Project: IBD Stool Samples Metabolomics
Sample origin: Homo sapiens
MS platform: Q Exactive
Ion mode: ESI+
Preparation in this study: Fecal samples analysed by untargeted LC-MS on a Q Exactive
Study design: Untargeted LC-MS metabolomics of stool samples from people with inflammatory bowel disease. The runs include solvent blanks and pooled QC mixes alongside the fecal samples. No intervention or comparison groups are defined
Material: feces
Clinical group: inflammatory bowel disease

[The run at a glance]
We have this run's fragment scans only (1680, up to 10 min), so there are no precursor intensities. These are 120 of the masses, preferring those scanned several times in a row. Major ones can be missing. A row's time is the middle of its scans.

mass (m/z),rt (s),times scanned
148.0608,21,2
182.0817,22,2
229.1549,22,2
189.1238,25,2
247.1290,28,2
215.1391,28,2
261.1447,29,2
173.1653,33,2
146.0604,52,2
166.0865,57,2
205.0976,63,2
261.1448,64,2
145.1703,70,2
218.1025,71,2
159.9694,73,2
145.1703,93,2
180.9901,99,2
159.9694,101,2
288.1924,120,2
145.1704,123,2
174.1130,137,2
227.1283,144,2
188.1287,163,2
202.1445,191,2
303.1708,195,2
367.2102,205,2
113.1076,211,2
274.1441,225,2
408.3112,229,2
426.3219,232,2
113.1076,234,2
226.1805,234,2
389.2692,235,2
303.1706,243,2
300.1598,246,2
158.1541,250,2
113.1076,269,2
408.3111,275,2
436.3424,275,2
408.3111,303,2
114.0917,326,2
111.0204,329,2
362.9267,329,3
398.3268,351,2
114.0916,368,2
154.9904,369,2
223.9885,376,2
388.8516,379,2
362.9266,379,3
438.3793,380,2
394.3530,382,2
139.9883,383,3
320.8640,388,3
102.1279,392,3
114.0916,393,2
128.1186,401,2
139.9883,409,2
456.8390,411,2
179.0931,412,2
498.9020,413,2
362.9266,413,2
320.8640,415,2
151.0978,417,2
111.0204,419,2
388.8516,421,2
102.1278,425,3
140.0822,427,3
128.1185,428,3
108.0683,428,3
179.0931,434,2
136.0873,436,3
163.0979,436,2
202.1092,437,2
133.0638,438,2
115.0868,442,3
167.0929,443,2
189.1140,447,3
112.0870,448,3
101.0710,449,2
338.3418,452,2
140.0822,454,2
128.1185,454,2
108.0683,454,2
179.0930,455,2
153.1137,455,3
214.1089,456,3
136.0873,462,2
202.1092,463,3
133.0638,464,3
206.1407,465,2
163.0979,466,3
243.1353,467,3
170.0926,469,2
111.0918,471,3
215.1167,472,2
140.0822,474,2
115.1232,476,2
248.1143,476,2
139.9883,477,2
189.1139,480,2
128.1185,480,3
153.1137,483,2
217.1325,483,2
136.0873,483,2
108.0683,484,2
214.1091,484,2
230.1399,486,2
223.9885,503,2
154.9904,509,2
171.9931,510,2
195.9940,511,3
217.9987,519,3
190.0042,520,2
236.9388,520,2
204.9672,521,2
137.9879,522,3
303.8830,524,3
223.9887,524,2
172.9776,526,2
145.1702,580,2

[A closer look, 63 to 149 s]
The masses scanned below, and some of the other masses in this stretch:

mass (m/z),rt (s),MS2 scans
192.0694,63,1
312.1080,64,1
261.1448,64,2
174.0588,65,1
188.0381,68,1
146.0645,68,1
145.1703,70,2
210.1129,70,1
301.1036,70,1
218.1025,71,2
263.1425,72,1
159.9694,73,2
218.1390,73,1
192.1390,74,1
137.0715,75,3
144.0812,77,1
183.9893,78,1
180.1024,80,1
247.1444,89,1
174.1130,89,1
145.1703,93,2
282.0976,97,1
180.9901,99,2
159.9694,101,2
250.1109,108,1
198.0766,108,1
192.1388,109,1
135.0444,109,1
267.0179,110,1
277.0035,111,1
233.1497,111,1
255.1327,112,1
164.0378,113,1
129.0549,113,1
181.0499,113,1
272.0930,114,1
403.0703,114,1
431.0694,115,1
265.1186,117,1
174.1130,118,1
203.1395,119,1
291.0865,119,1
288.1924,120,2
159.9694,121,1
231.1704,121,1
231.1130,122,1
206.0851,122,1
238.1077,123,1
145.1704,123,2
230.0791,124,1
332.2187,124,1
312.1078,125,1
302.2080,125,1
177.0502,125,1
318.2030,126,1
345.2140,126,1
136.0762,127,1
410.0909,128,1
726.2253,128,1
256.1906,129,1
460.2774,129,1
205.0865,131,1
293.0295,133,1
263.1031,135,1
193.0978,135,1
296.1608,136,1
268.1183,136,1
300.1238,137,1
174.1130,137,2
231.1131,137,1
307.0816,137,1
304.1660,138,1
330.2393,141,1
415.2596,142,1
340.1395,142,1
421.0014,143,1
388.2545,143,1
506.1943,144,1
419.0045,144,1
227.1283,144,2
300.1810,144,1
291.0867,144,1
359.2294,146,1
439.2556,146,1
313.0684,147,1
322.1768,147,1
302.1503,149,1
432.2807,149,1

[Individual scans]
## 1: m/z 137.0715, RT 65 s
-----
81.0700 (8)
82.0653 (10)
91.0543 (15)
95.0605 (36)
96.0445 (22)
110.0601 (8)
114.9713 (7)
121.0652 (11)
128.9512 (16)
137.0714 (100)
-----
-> Composition C7H9N2O+; not identified further. Confidence 0.91.
Peak assignments:
137.0714 precursor
110.0601 C6H8NO+ loss of HCN
96.0445 C5H6NO+ loss of C2H3N
95.0605 C5H7N2+ loss of C2H2O
82.0653 C5H8N+ loss of C2HNO
81.0700 C6H9+ loss of CN2O

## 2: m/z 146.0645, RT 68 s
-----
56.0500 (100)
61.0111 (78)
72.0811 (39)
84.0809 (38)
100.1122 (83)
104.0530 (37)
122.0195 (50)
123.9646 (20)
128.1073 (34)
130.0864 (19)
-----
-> Precursor loses C2H2O to 104.0530. By mass alone: 84.0809 C5H10N+, 72.0811 C4H10N+, 56.0500 C3H6N+. Commonly read as 84.0809 (lysine or pipecolate immonium), though other structures fit.

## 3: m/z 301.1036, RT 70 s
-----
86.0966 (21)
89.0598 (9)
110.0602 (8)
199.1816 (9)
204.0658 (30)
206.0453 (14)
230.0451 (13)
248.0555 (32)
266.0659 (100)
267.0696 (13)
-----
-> Likely formula C12H13NO7 ([M+NH4]+, ion C12H17N2O7+). Confidence 0.95.
Candidates for C12H13NO7 [M+NH4]+, with the chance of each:
0.35 O=C(O)CCC(Nc1c(O)cccc1C(=O)O)C(=O)O
0.28 O=C(O)CCC(Nc1cc(C(=O)O)ccc1O)C(=O)O
0.37 not listed
Peak assignments:
266.0659 C12H12NO6+ loss of H2O + NH3
248.0555 C12H10NO5+ loss of 2 H2O + NH3
230.0451 C12H8NO4+
206.0453 C10H8NO4+
204.0658 C11H10NO3+
110.0602 C6H8NO+
89.0598 C4H9O2+
86.0966 C5H12N+

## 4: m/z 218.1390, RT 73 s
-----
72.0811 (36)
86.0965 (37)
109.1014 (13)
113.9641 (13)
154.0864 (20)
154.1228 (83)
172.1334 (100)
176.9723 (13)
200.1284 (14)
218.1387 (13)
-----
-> Composition C10H20NO4+; not identified further. Confidence 1.00. Class: Carboxylic acids and derivatives.
Peak assignments:
218.1387 precursor
200.1284 C10H18NO3+ loss of H2O
172.1334 C9H18NO2+ loss of CH2O2
154.1228 C9H16NO+ loss of CH2O2 + H2O
154.0864 C8H12NO2+
109.1014 C8H13+
86.0965 C5H12N+
72.0811 C4H10N+

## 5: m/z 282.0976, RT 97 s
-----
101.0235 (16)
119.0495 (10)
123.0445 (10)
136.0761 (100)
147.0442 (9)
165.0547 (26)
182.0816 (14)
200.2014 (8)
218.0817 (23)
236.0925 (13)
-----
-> Likely O=C(O)CCC(=O)NC(Cc1ccc(O)cc1)C(=O)O (C13H15NO6, [M+H]+). Confidence 0.72. Class: Carboxylic acids and derivatives.
Candidates for C13H15NO6 [M+H]+, with the chance of each:
0.72 O=C(O)CCC(=O)NC(Cc1ccc(O)cc1)C(=O)O
0.28 not listed
Peak assignments:
236.0925 C12H14NO4+ loss of CH2O2
218.0817 C12H12NO3+ loss of CH2O2 + H2O
182.0816 C9H12NO3+ from *NC(Cc1ccc(O)cc1)C(=O)O
165.0547 C9H9O3+ from *C(Cc1ccc(O)cc1)C(=O)O
147.0442 C9H7O2+
136.0761 C8H10NO+ tyrosine immonium
123.0445 C7H7O2+
119.0495 C8H7O+
101.0235 C4H5O3+ from *C(=O)CCC(=O)O

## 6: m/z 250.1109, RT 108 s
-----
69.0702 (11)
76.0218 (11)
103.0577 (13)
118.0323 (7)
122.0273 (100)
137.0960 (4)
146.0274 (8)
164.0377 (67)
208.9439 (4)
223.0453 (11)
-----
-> Likely formula C10H19NO4S ([M+H]+, ion C10H20NO4S+). Confidence 0.94. Class: Carboxylic acids and derivatives.
Candidates for C10H19NO4S [M+H]+, with the chance of each:
0.17 N-acetylfelinine*, CC(=O)NC(CSC(C)(C)CCO)C(=O)O
0.04 CC(=O)NC(CSCCC(C)(C)O)C(=O)O
0.79 not listed
Peak assignments:
164.0377 C5H10NO3S+ loss of C5H10O
146.0274 C5H8NO2S+
137.0960 C9H13O+
122.0273 C3H8NO2S+
118.0323 C4H8NOS+
103.0577 C5H11S+
76.0218 C2H6NS+
69.0702 C5H9+

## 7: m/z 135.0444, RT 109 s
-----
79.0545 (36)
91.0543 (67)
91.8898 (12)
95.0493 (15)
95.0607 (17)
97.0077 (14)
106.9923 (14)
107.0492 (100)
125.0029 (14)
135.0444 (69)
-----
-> Composition C8H7O2+; not identified further. Confidence 1.00.
Candidates, with the chance of each:
0.20 Phthalide, O=C1OCc2ccccc21 as [M+H]+
0.13 Mandelic acid, O=C(O)C(O)c1ccccc1 as [M+H-H2O]+
0.03 4-(Hydroxymethyl)benzoic acid, O=C(O)c1ccc(CO)cc1 as [M+H-H2O]+
0.64 not listed
Peak assignments:
135.0444 precursor
107.0492 C7H7O+ loss of CO
91.0543 C7H7+ loss of CO2
79.0545 C6H7+ loss of C2O2

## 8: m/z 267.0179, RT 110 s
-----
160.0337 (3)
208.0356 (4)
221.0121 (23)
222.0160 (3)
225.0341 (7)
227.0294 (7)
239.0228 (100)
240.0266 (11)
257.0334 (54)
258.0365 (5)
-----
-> Precursor loses CO to 239.0228, CH2O2 to 221.0121.

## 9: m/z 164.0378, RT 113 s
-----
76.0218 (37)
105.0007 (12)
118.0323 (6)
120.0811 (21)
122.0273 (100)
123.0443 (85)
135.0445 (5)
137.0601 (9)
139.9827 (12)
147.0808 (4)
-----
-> Likely formula C5H9NO3S ([M+H]+, ion C5H10NO3S+). Confidence 0.93. Class: Carboxylic acids and derivatives.
Candidates for C5H9NO3S [M+H]+, with the chance of each:
0.43 N-acetyl-l-cysteine, CC(=O)NC(CS)C(=O)O
0.05 S-Acetyl-Cysteine, CC(=O)SCC(N)C(=O)O
0.52 not listed
Peak assignments:
122.0273 C3H8NO2S+ loss of C2H2O
118.0323 C4H8NOS+ loss of CH2O2
105.0007 C3H5O2S+ loss of C2H5NO
76.0218 C2H6NS+ loss of C3H4O3

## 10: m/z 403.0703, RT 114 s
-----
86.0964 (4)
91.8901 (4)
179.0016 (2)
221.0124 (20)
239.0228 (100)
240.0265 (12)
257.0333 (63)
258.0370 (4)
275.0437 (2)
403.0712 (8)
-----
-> Formula candidates: C16H19O10S+, score 0.42.

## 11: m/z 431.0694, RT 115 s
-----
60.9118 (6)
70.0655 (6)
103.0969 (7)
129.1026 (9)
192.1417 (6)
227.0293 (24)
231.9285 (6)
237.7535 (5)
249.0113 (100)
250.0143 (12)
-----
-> By mass alone: 129.1026 C6H13N2O+, 70.0655 C4H8N+.

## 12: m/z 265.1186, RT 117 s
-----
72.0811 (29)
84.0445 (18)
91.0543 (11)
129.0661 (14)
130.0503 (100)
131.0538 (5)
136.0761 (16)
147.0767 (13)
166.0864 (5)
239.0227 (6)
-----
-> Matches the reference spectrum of Phenylacetylglutamine. Formula C13H16N2O4, ion [M+H]+, structure C(CC(NC(=O)Cc1ccccc1)C(=O)O)C(N)=O. Class: Organic acids and derivatives / Carboxylic acids and derivatives.
Peak assignments:
147.0767 C5H11N2O3+ from *NC(CCC(N)=O)C(=O)O
136.0761 C8H10NO+ from *NC(=O)Cc1ccccc1
130.0503 C5H8NO3+ from *C(CCC(N)=O)C(=O)O
129.0661 C5H9N2O2+
91.0543 C7H7+ benzyl/tropylium
84.0445 C4H6NO+

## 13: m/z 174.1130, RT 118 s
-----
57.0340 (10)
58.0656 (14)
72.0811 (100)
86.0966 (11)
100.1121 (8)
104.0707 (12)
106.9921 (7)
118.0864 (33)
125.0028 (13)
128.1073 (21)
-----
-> Likely formula C8H15NO3 ([M+H]+, ion C8H16NO3+). Confidence 0.98. Class: Carboxylic acids and derivatives.
Candidates for C8H15NO3 [M+H]+, with the chance of each:
0.31 3-methyl-2-(propanoylamino)butanoic acid, CCC(=O)NC(C(=O)O)C(C)C
0.08 2-(propanoylamino)pentanoic acid, CCCC(NC(=O)CC)C(=O)O
0.61 not listed
Peak assignments:
128.1073 C7H14NO+ loss of CH2O2
118.0864 C5H12NO2+ loss of C3H4O
104.0707 C4H10NO2+ loss of C4H6O
100.1121 C6H14N+ loss of C2H2O3
86.0966 C5H12N+ loss of C3H4O3
72.0811 C4H10N+
58.0656 C3H8N+
57.0340 C3H5O+

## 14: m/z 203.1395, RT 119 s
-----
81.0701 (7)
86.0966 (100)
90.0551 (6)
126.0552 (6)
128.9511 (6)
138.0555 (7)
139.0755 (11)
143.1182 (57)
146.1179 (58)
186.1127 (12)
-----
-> Composition C9H19N2O3+; not identified further. Confidence 1.00. Class: Carboxylic acids and derivatives.
Peak assignments:
186.1127 C9H16NO3+ loss of NH3
146.1179 C7H16NO2+ loss of C2H3NO
143.1182 C7H15N2O+ loss of C2H4O2
139.0755 C8H11O2+
126.0552 C6H8NO2+
90.0551 C3H8NO2+
86.0966 C5H12N+
81.0701 C6H9+

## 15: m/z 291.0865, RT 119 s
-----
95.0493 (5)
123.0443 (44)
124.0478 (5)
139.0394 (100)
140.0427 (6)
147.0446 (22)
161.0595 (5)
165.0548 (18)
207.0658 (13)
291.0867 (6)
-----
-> Putatively epicatechin (C15H14O6, [M+H]+): c1(O)cc(O)c2c(c1)OC(c1ccc(O)c(O)c1)C(O)C2 Could also be 3`,4,4`,5,7-Pentahydroxyflavan (Oc1cc(O)c2c(c1)OC(c1ccc(O)c(O)c1)CC2O). (Phenylpropanoids and polyketides / Flavonoids).
Peak assignments:
291.0867 precursor
207.0658 C11H11O4+ loss of C4H4O2
165.0548 C9H9O3+
161.0595 C10H9O2+
147.0446 C9H7O2+
139.0394 C7H7O3+
123.0443 C7H7O2+
95.0493 C6H7O+

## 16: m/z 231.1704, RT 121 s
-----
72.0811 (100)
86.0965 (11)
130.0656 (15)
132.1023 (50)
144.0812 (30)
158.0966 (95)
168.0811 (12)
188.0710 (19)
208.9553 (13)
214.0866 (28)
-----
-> Likely formula C11H22N2O3 ([M+H]+, ion C11H23N2O3+). Much of the strong signal is not assigned to this ion.

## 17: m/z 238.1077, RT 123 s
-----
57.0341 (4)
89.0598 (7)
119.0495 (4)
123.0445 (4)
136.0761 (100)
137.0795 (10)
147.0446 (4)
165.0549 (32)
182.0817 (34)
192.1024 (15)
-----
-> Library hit: CCC(=O)NC(Cc1ccc(O)cc1)C(=O)O; C12H15NO4; [M+H]+.
Peak assignments:
192.1024 C11H14NO2+ loss of CH2O2
182.0817 C9H12NO3+ from *NC(Cc1ccc(O)cc1)C(=O)O
165.0549 C9H9O3+ from *C(Cc1ccc(O)cc1)C(=O)O
147.0446 C9H7O2+ loss of C3H9NO2
136.0761 C8H10NO+ tyrosine immonium
123.0445 C7H7O2+
119.0495 C8H7O+
89.0598 C4H9O2+
57.0341 C3H5O+

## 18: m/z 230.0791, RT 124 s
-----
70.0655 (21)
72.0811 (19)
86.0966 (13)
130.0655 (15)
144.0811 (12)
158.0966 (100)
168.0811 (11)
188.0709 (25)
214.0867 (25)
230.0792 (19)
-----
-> Tentative composition C11H13NNaO3+. Another ion of the same compound would help confirm this. Confidence 0.76.
Peak assignments:
230.0792 precursor
188.0709 C11H10NO2+
144.0811 C10H10N+ loss of CH3NaO3
130.0655 C9H8N+
72.0811 C4H10N+
70.0655 C4H8N+

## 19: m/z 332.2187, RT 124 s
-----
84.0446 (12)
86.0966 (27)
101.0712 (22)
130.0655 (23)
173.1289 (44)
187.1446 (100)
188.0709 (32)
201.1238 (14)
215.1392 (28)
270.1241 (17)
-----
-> Likely formula C15H29N3O5 ([M+H]+, ion C15H30N3O5+). Confidence 0.99.
Peak assignments:
215.1392 C10H19N2O3+
201.1238 C9H17N2O3+
187.1446 C9H19N2O2+
173.1289 C8H17N2O2+
130.0655 C9H8N+
101.0712 C4H9N2O+
86.0966 C5H12N+
84.0446 C4H6NO+

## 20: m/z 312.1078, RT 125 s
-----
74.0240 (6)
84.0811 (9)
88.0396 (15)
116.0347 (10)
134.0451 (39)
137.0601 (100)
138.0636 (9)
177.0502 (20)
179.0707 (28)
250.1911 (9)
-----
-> Likely formula C14H17NO7 ([M+H]+, ion C14H18NO7+). Confidence 0.96. Class: Carboxylic acids and derivatives.
Candidates for C14H17NO7 [M+H]+, with the chance of each:
0.17 COc1cc(CCC(=O)NC(CC(=O)O)C(=O)O)ccc1O (in silico)
0.83 not listed
Peak assignments:
179.0707 C10H11O3+
137.0601 C8H9O2+
134.0451 C4H8NO4+
116.0347 C4H6NO3+
88.0396 C3H6NO2+
84.0811 C5H10N+
74.0240 C2H4NO2+

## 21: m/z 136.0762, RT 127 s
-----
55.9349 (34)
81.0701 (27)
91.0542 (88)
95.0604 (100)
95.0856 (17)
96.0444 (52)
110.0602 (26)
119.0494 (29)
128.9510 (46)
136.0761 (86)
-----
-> Composition C8H10NO+; not identified further. Possibly formed in the source. Confidence 1.00.
Peak assignments:
136.0761 precursor
119.0494 C8H7O+ loss of NH3
110.0602 C6H8NO+ loss of C2H2
96.0444 C5H6NO+ loss of C3H4
91.0542 C7H7+ loss of CH3NO
81.0701 C6H9+ loss of C2HNO

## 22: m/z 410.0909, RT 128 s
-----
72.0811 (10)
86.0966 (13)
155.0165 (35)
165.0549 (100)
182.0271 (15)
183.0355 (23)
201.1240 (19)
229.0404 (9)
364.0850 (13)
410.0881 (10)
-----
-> Precursor loses CH2O2 to 364.0850. By mass alone: 86.0966 C5H12N+, 72.0811 C4H10N+.

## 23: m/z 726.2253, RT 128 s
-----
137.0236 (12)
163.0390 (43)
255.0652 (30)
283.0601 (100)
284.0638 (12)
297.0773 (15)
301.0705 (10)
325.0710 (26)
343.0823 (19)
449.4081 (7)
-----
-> Tentative composition C32H40NO18+. Confidence 0.52.
Peak assignments:
343.0823 C18H15O7+
325.0710 C18H13O6+
301.0705 C16H13O6+
297.0773 C17H13O5+
283.0601 C16H11O5+
255.0652 C15H11O4+
163.0390 C9H7O3+
137.0236 C7H5O3+

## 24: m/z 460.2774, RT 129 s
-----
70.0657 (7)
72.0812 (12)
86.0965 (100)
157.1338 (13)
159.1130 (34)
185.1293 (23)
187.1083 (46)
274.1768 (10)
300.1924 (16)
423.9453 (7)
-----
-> Likely formula C20H37N5O7 ([M+H]+, ion C20H38N5O7+). Confidence 0.94. Class: Carboxylic acids and derivatives.
Candidates for C20H37N5O7 [M+H]+, with the chance of each:
0.11 CCC(C)C(NC(=O)C(NC(=O)C(N)CO)C(C)C)C(=O)NC(C)C(=O)NC(C)C(=O)O (in silico)
0.89 not listed
Peak assignments:
300.1924 C14H26N3O4+
274.1768 C12H24N3O4+
187.1083 C8H15N2O3+
185.1293 C9H17N2O2+
159.1130 C7H15N2O2+
157.1338 C8H17N2O+
86.0965 C5H12N+
72.0812 C4H10N+
70.0657 C4H8N+

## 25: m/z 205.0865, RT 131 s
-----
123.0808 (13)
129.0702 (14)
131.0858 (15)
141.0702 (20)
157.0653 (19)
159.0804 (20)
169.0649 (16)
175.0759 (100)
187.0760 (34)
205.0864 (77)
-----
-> Composition C12H13O3+; not identified further. Confidence 1.00.
Peak assignments:
205.0864 precursor
187.0760 C12H11O2+ loss of H2O
175.0759 C11H11O2+ loss of CH2O
169.0649 C12H9O+ loss of 2 H2O
159.0804 C11H11O+ loss of CH2O2
157.0653 C11H9O+ loss of CH4O2
141.0702 C11H9+ loss of CH2O2 + H2O
131.0858 C10H11+ loss of C2H2O3
129.0702 C10H9+ loss of C2H4O3
123.0808 C8H11O+ loss of C4H2O2

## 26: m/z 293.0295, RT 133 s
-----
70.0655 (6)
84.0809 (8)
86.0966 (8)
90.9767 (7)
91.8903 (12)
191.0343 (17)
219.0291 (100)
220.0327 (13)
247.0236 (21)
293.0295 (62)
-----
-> Likely formula C13H8O8 ([M+H]+, ion C13H9O8+). Confidence 0.84.
Candidates for C13H8O8 [M+H]+, with the chance of each:
0.08 Brevifolincarboxylic acid, O=C1CC(C(=O)O)c2c1oc(=O)c1cc(O)c(O)c(O)c21
0.05 O=C(O)C1Cc2c(oc(=O)c3cc(O)c(O)c(O)c23)C1=O
0.87 not listed
Peak assignments:
293.0295 precursor
247.0236 C12H7O6+ loss of CH2O2
219.0291 C11H7O5+ loss of C2H2O3
191.0343 C10H7O4+

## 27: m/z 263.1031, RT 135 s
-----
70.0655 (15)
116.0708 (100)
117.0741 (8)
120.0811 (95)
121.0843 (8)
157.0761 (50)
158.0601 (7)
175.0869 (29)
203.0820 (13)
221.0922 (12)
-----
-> Likely formula C13H14N2O4 ([M+H]+, ion C13H15N2O4+). Confidence 0.71.
Candidates for C13H14N2O4 [M+H]+, with the chance of each:
0.16 CC(=O)N1C(C(=O)O)CC2(O)c3ccccc3NC12
0.84 not listed
Peak assignments:
221.0922 C11H13N2O3+ loss of C2H2O
203.0820 C11H11N2O2+ loss of C2H4O2
175.0869 C10H11N2O+ loss of C3H4O3
158.0601 C10H8NO+
157.0761 C10H9N2+
120.0811 C8H10N+
116.0708 C5H10NO2+
70.0655 C4H8N+

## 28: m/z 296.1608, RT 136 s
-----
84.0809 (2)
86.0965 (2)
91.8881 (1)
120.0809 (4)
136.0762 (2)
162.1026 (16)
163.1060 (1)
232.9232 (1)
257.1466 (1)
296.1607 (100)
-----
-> Tentative composition C14H22N3O4+. Confidence 0.66.
Peak assignments:
296.1607 precursor
162.1026 C9H12N3+
136.0762 C8H10NO+
120.0809 C8H10N+
86.0965 C5H12N+
84.0809 C5H10N+

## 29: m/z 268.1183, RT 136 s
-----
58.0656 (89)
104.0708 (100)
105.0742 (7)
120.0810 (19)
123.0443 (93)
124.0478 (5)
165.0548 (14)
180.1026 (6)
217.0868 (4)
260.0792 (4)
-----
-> Composition C13H18NO5+; not identified further. Confidence 0.93. Class: Carboxylic acids and derivatives.
Peak assignments:
180.1026 C10H14NO2+ loss of C3H4O3
165.0548 C9H9O3+
123.0443 C7H7O2+
120.0810 C8H10N+
104.0708 C4H10NO2+
58.0656 C3H8N+

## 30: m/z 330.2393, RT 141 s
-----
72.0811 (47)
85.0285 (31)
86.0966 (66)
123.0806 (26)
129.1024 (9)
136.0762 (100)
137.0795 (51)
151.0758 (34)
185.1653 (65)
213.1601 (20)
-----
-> Likely formula C16H31N3O4 ([M+H]+, ion C16H32N3O4+). Confidence 0.97.
Candidates for C16H31N3O4 [M+H]+, with the chance of each:
0.05 Ile-Val-Val, CCC(C)C(N)C(=O)NC(C(=O)NC(C(=O)O)C(C)C)C(C)C
0.05 Leu-Val-Val, CC(C)CC(N)C(=O)NC(C(=O)NC(C(=O)O)C(C)C)C(C)C
0.90 not listed
Peak assignments:
213.1601 C11H21N2O2+
185.1653 C10H21N2O+
151.0758 C9H11O2+
136.0762 C8H10NO+
129.1024 C6H13N2O+
123.0806 C8H11O+
86.0966 C5H12N+
85.0285 C4H5O2+
72.0811 C4H10N+

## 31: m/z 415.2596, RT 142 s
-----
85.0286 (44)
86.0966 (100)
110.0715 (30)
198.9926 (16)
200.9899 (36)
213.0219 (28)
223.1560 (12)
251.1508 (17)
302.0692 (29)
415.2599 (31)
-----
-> By mass alone: 110.0715 C5H8N3+, 86.0966 C5H12N+, 85.0286 C4H5O2+. Commonly read as 110.0715 (histidine immonium), 86.0966 (leucine or isoleucine immonium), though other structures fit.

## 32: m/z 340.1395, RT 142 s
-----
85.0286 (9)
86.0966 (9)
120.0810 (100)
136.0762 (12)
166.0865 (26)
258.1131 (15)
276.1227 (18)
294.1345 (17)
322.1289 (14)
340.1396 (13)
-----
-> Likely formula C16H21NO7 ([M+H]+, ion C16H22NO7+). Confidence 0.99.
Candidates for C16H21NO7 [M+H]+, with the chance of each:
0.19 O=C(O)C(Cc1ccccc1)NC(=O)C1(O)CC(O)C(O)C(O)C1 (in silico)
0.81 not listed
Peak assignments:
340.1396 precursor
322.1289 C16H20NO6+ loss of H2O
294.1345 C15H20NO5+ loss of CH2O2
276.1227 C15H18NO4+ loss of CH2O2 + H2O
258.1131 C15H16NO3+
166.0865 C9H12NO2+
136.0762 C8H10NO+
120.0810 C8H10N+
86.0966 C5H12N+
85.0286 C4H5O2+

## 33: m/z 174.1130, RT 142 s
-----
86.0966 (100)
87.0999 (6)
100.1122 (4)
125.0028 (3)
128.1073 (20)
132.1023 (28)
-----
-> Putatively N-acetyl-l-leucine (C8H15NO3, [M+H]+): CC(=O)NC(CC(C)C)C(=O)O A positional isomer or stereoisomer could give the same spectrum. Compound class: Organic acids and derivatives > Carboxylic acids and derivatives.
Peak assignments:
132.1023 C6H14NO2+ loss of C2H2O
128.1073 C7H14NO+ loss of CH2O2
86.0966 C5H12N+ loss of C3H4O3

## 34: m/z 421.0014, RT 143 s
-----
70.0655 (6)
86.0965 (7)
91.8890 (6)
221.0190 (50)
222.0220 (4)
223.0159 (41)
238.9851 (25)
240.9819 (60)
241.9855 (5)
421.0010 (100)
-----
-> By mass alone: 86.0965 C5H12N+, 70.0655 C4H8N+.

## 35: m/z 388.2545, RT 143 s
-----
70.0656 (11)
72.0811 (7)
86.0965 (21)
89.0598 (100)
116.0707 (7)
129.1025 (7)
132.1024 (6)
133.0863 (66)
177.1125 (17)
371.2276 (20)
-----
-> Composition C16H38NO9+; not identified further. Confidence 0.99. Class: Organooxygen compounds.
Peak assignments:
371.2276 C16H35O9+ loss of NH3
177.1125 C8H17O4+
133.0863 C6H13O3+
89.0598 C4H9O2+

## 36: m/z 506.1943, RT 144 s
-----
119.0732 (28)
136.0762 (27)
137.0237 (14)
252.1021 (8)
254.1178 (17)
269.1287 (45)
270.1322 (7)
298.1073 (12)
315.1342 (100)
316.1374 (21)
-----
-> Likely formula C27H27N3O7 ([M+H]+, ion C27H28N3O7+). Confidence 0.97. Class: Carboxylic acids and derivatives.
Candidates for C27H27N3O7 [M+H]+, with the chance of each:
0.14 NC1Cc2ccc(O)c(c2)Oc2ccc(cc2)CC(C(=O)O)NC(=O)C(Cc2ccc(O)cc2)NC1=O (in silico)
0.03 NC1Cc2ccc(cc2)Oc2cc(ccc2O)CC(C(=O)O)N=C(O)C(Cc2ccc(O)cc2)N=C1O (in silico)
0.83 not listed
Peak assignments:
315.1342 C17H19N2O4+
298.1073 C17H16NO4+
269.1287 C16H17N2O2+
254.1178 C16H16NO2+
252.1021 C16H14NO2+
137.0237 C7H5O3+
136.0762 C8H10NO+
119.0732 C8H9N+•

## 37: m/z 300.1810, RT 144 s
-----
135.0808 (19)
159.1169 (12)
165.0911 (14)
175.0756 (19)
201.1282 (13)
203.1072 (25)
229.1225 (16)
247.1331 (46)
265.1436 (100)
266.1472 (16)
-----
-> Likely formula C15H22O5 ([M+NH4]+, ion C15H26NO5+). Confidence 0.99.
Peak assignments:
265.1436 C15H21O4+ loss of H2O + NH3
247.1331 C15H19O3+ loss of 2 H2O + NH3
229.1225 C15H17O2+
203.1072 C13H15O2+
201.1282 C14H17O+
165.0911 C10H13O2+
159.1169 C12H15+
135.0808 C9H11O+

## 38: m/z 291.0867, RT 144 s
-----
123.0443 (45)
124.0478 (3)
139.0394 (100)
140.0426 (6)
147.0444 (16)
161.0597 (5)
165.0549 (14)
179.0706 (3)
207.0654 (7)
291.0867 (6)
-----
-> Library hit: epicatechin; C15H14O6; [M+H]+; Oc1cc(O)c2c(c1)OC(c1ccc(O)c(O)c1)C(O)C2. Could also be 3`,4,4`,5,7-Pentahydroxyflavan (Oc1cc(O)c2c(c1)OC(c1ccc(O)c(O)c1)CC2O). (Flavonoids).
Peak assignments:
291.0867 precursor
207.0654 C11H11O4+ loss of C4H4O2
179.0706 C10H11O3+
165.0549 C9H9O3+
161.0597 C10H9O2+
147.0444 C9H7O2+
139.0394 C7H7O3+
123.0443 C7H7O2+

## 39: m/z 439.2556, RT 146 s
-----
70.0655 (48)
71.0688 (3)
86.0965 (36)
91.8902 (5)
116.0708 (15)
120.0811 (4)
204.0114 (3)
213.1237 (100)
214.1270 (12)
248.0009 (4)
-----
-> Likely formula C21H34N4O6 ([M+H]+, ion C21H35N4O6+). Confidence 0.98. Class: Polypeptides.
Peak assignments:
213.1237 C10H17N2O3+
116.0708 C5H10NO2+
86.0965 C5H12N+
70.0655 C4H8N+

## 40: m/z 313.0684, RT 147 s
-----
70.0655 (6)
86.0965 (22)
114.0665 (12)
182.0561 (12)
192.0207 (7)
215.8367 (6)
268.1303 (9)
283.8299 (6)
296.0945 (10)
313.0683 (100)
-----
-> Elutes with scan 38, and together they fit one molecule, C15H14O6, as [M+H]+ there and [M+Na]+ here. Without that clue: By mass alone: 114.0665 C4H8N3O+, 86.0965 C5H12N+, 70.0655 C4H8N+. Commonly read as 86.0965 (leucine or isoleucine immonium), 70.0655 (proline immonium), though other structures fit.

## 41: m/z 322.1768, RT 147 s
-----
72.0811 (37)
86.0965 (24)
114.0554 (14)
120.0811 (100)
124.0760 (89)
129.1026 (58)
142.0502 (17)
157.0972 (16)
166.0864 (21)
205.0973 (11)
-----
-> Likely formula C16H23N3O4 ([M+H]+, ion C16H24N3O4+). Confidence 0.94.
Peak assignments:
205.0973 C11H13N2O2+
166.0864 C9H12NO2+
157.0972 C7H13N2O2+
142.0502 C6H8NO3+
129.1026 C6H13N2O+
124.0760 C7H10NO+
120.0811 C8H10N+
114.0554 C5H8NO2+
86.0965 C5H12N+
72.0811 C4H10N+

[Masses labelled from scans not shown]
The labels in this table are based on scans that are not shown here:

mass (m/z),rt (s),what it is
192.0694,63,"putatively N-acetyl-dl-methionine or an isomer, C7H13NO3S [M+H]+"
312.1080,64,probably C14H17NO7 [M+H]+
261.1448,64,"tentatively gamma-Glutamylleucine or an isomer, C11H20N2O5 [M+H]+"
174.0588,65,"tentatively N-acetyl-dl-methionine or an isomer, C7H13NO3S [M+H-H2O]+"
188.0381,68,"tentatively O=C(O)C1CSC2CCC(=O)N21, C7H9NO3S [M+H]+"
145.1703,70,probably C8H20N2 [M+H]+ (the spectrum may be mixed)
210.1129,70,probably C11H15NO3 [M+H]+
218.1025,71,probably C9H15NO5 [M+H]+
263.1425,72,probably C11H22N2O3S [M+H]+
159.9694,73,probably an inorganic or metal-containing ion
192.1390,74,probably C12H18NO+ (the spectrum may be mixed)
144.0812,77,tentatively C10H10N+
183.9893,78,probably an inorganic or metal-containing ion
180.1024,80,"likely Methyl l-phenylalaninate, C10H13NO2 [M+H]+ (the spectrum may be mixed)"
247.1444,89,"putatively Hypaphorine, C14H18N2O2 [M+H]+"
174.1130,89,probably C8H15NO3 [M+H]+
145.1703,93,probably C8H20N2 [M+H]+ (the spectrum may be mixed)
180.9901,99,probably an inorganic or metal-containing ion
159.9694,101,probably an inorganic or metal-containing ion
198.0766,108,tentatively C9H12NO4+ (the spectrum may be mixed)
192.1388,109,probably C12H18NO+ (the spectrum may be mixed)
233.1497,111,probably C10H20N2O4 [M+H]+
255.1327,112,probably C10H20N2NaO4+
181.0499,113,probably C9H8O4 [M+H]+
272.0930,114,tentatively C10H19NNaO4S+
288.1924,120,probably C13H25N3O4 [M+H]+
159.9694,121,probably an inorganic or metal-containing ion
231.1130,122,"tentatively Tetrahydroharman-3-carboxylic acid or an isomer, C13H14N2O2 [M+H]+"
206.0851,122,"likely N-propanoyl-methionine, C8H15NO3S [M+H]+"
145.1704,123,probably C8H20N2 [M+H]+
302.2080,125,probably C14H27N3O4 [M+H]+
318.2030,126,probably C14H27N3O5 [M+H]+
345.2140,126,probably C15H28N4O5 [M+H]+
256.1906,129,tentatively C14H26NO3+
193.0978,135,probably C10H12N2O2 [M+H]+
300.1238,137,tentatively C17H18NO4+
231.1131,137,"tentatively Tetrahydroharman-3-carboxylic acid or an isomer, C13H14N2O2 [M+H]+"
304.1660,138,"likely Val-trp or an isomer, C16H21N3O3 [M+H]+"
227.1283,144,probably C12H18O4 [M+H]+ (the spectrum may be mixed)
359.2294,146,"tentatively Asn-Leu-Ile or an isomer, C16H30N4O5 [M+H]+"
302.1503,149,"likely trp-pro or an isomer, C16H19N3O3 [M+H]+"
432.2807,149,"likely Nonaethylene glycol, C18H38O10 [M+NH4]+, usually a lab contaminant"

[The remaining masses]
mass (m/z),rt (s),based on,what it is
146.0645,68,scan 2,unknown
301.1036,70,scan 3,probably C12H13NO7 [M+NH4]+
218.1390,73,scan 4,C10H20NO4+
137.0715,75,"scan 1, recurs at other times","C7H9N2O+ (perhaps background, or a peak's tail)"
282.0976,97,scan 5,"likely O=C(O)CCC(=O)NC(Cc1ccc(O)cc1)C(=O)O, C13H15NO6 [M+H]+"
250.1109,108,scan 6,probably C10H19NO4S [M+H]+
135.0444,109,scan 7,C8H7O2+
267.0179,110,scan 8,unknown
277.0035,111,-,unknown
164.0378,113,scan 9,probably C5H9NO3S [M+H]+
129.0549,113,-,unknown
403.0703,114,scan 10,unknown
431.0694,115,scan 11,unknown
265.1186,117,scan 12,"putatively Phenylacetylglutamine, C13H16N2O4 [M+H]+"
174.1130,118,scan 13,probably C8H15NO3 [M+H]+
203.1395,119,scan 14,C9H19N2O3+
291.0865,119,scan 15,"putatively epicatechin or an isomer, C15H14O6 [M+H]+"
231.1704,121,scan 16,probably C11H22N2O3 [M+H]+ (the spectrum may be mixed)
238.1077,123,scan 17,"putatively CCC(=O)NC(Cc1ccc(O)cc1)C(=O)O, C12H15NO4 [M+H]+"
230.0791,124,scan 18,tentatively C11H13NNaO3+
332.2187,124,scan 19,probably C15H29N3O5 [M+H]+
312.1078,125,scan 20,probably C14H17NO7 [M+H]+
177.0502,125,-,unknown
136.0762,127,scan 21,C8H10NO+
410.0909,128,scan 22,unknown
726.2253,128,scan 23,tentatively C32H40NO18+
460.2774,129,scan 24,probably C20H37N5O7 [M+H]+
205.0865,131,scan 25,C12H13O3+
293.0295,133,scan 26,probably C13H8O8 [M+H]+
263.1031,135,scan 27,probably C13H14N2O4 [M+H]+
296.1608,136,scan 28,tentatively C14H22N3O4+
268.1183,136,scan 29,C13H18NO5+
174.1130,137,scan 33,"putatively N-acetyl-l-leucine or an isomer, C8H15NO3 [M+H]+"
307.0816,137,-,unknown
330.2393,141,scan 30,probably C16H31N3O4 [M+H]+
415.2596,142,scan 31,unknown
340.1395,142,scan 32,probably C16H21NO7 [M+H]+
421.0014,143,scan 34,unknown
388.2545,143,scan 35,C16H38NO9+
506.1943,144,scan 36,probably C27H27N3O7 [M+H]+
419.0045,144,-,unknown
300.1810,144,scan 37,probably C15H22O5 [M+NH4]+
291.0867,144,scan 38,"putatively epicatechin or an isomer, C15H14O6 [M+H]+"
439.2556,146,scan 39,probably C21H34N4O6 [M+H]+
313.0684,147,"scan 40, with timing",probably [M+Na]+ of the molecule that gives 291.0867 (putatively epicatechin or an isomer)
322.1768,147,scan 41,probably C16H23N3O4 [M+H]+

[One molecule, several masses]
- At 144 s, 2 masses probably come from one molecule, putatively epicatechin or an isomer (C15H14O6): 291.0867 [M+H]+ and 313.0684 [M+Na]+.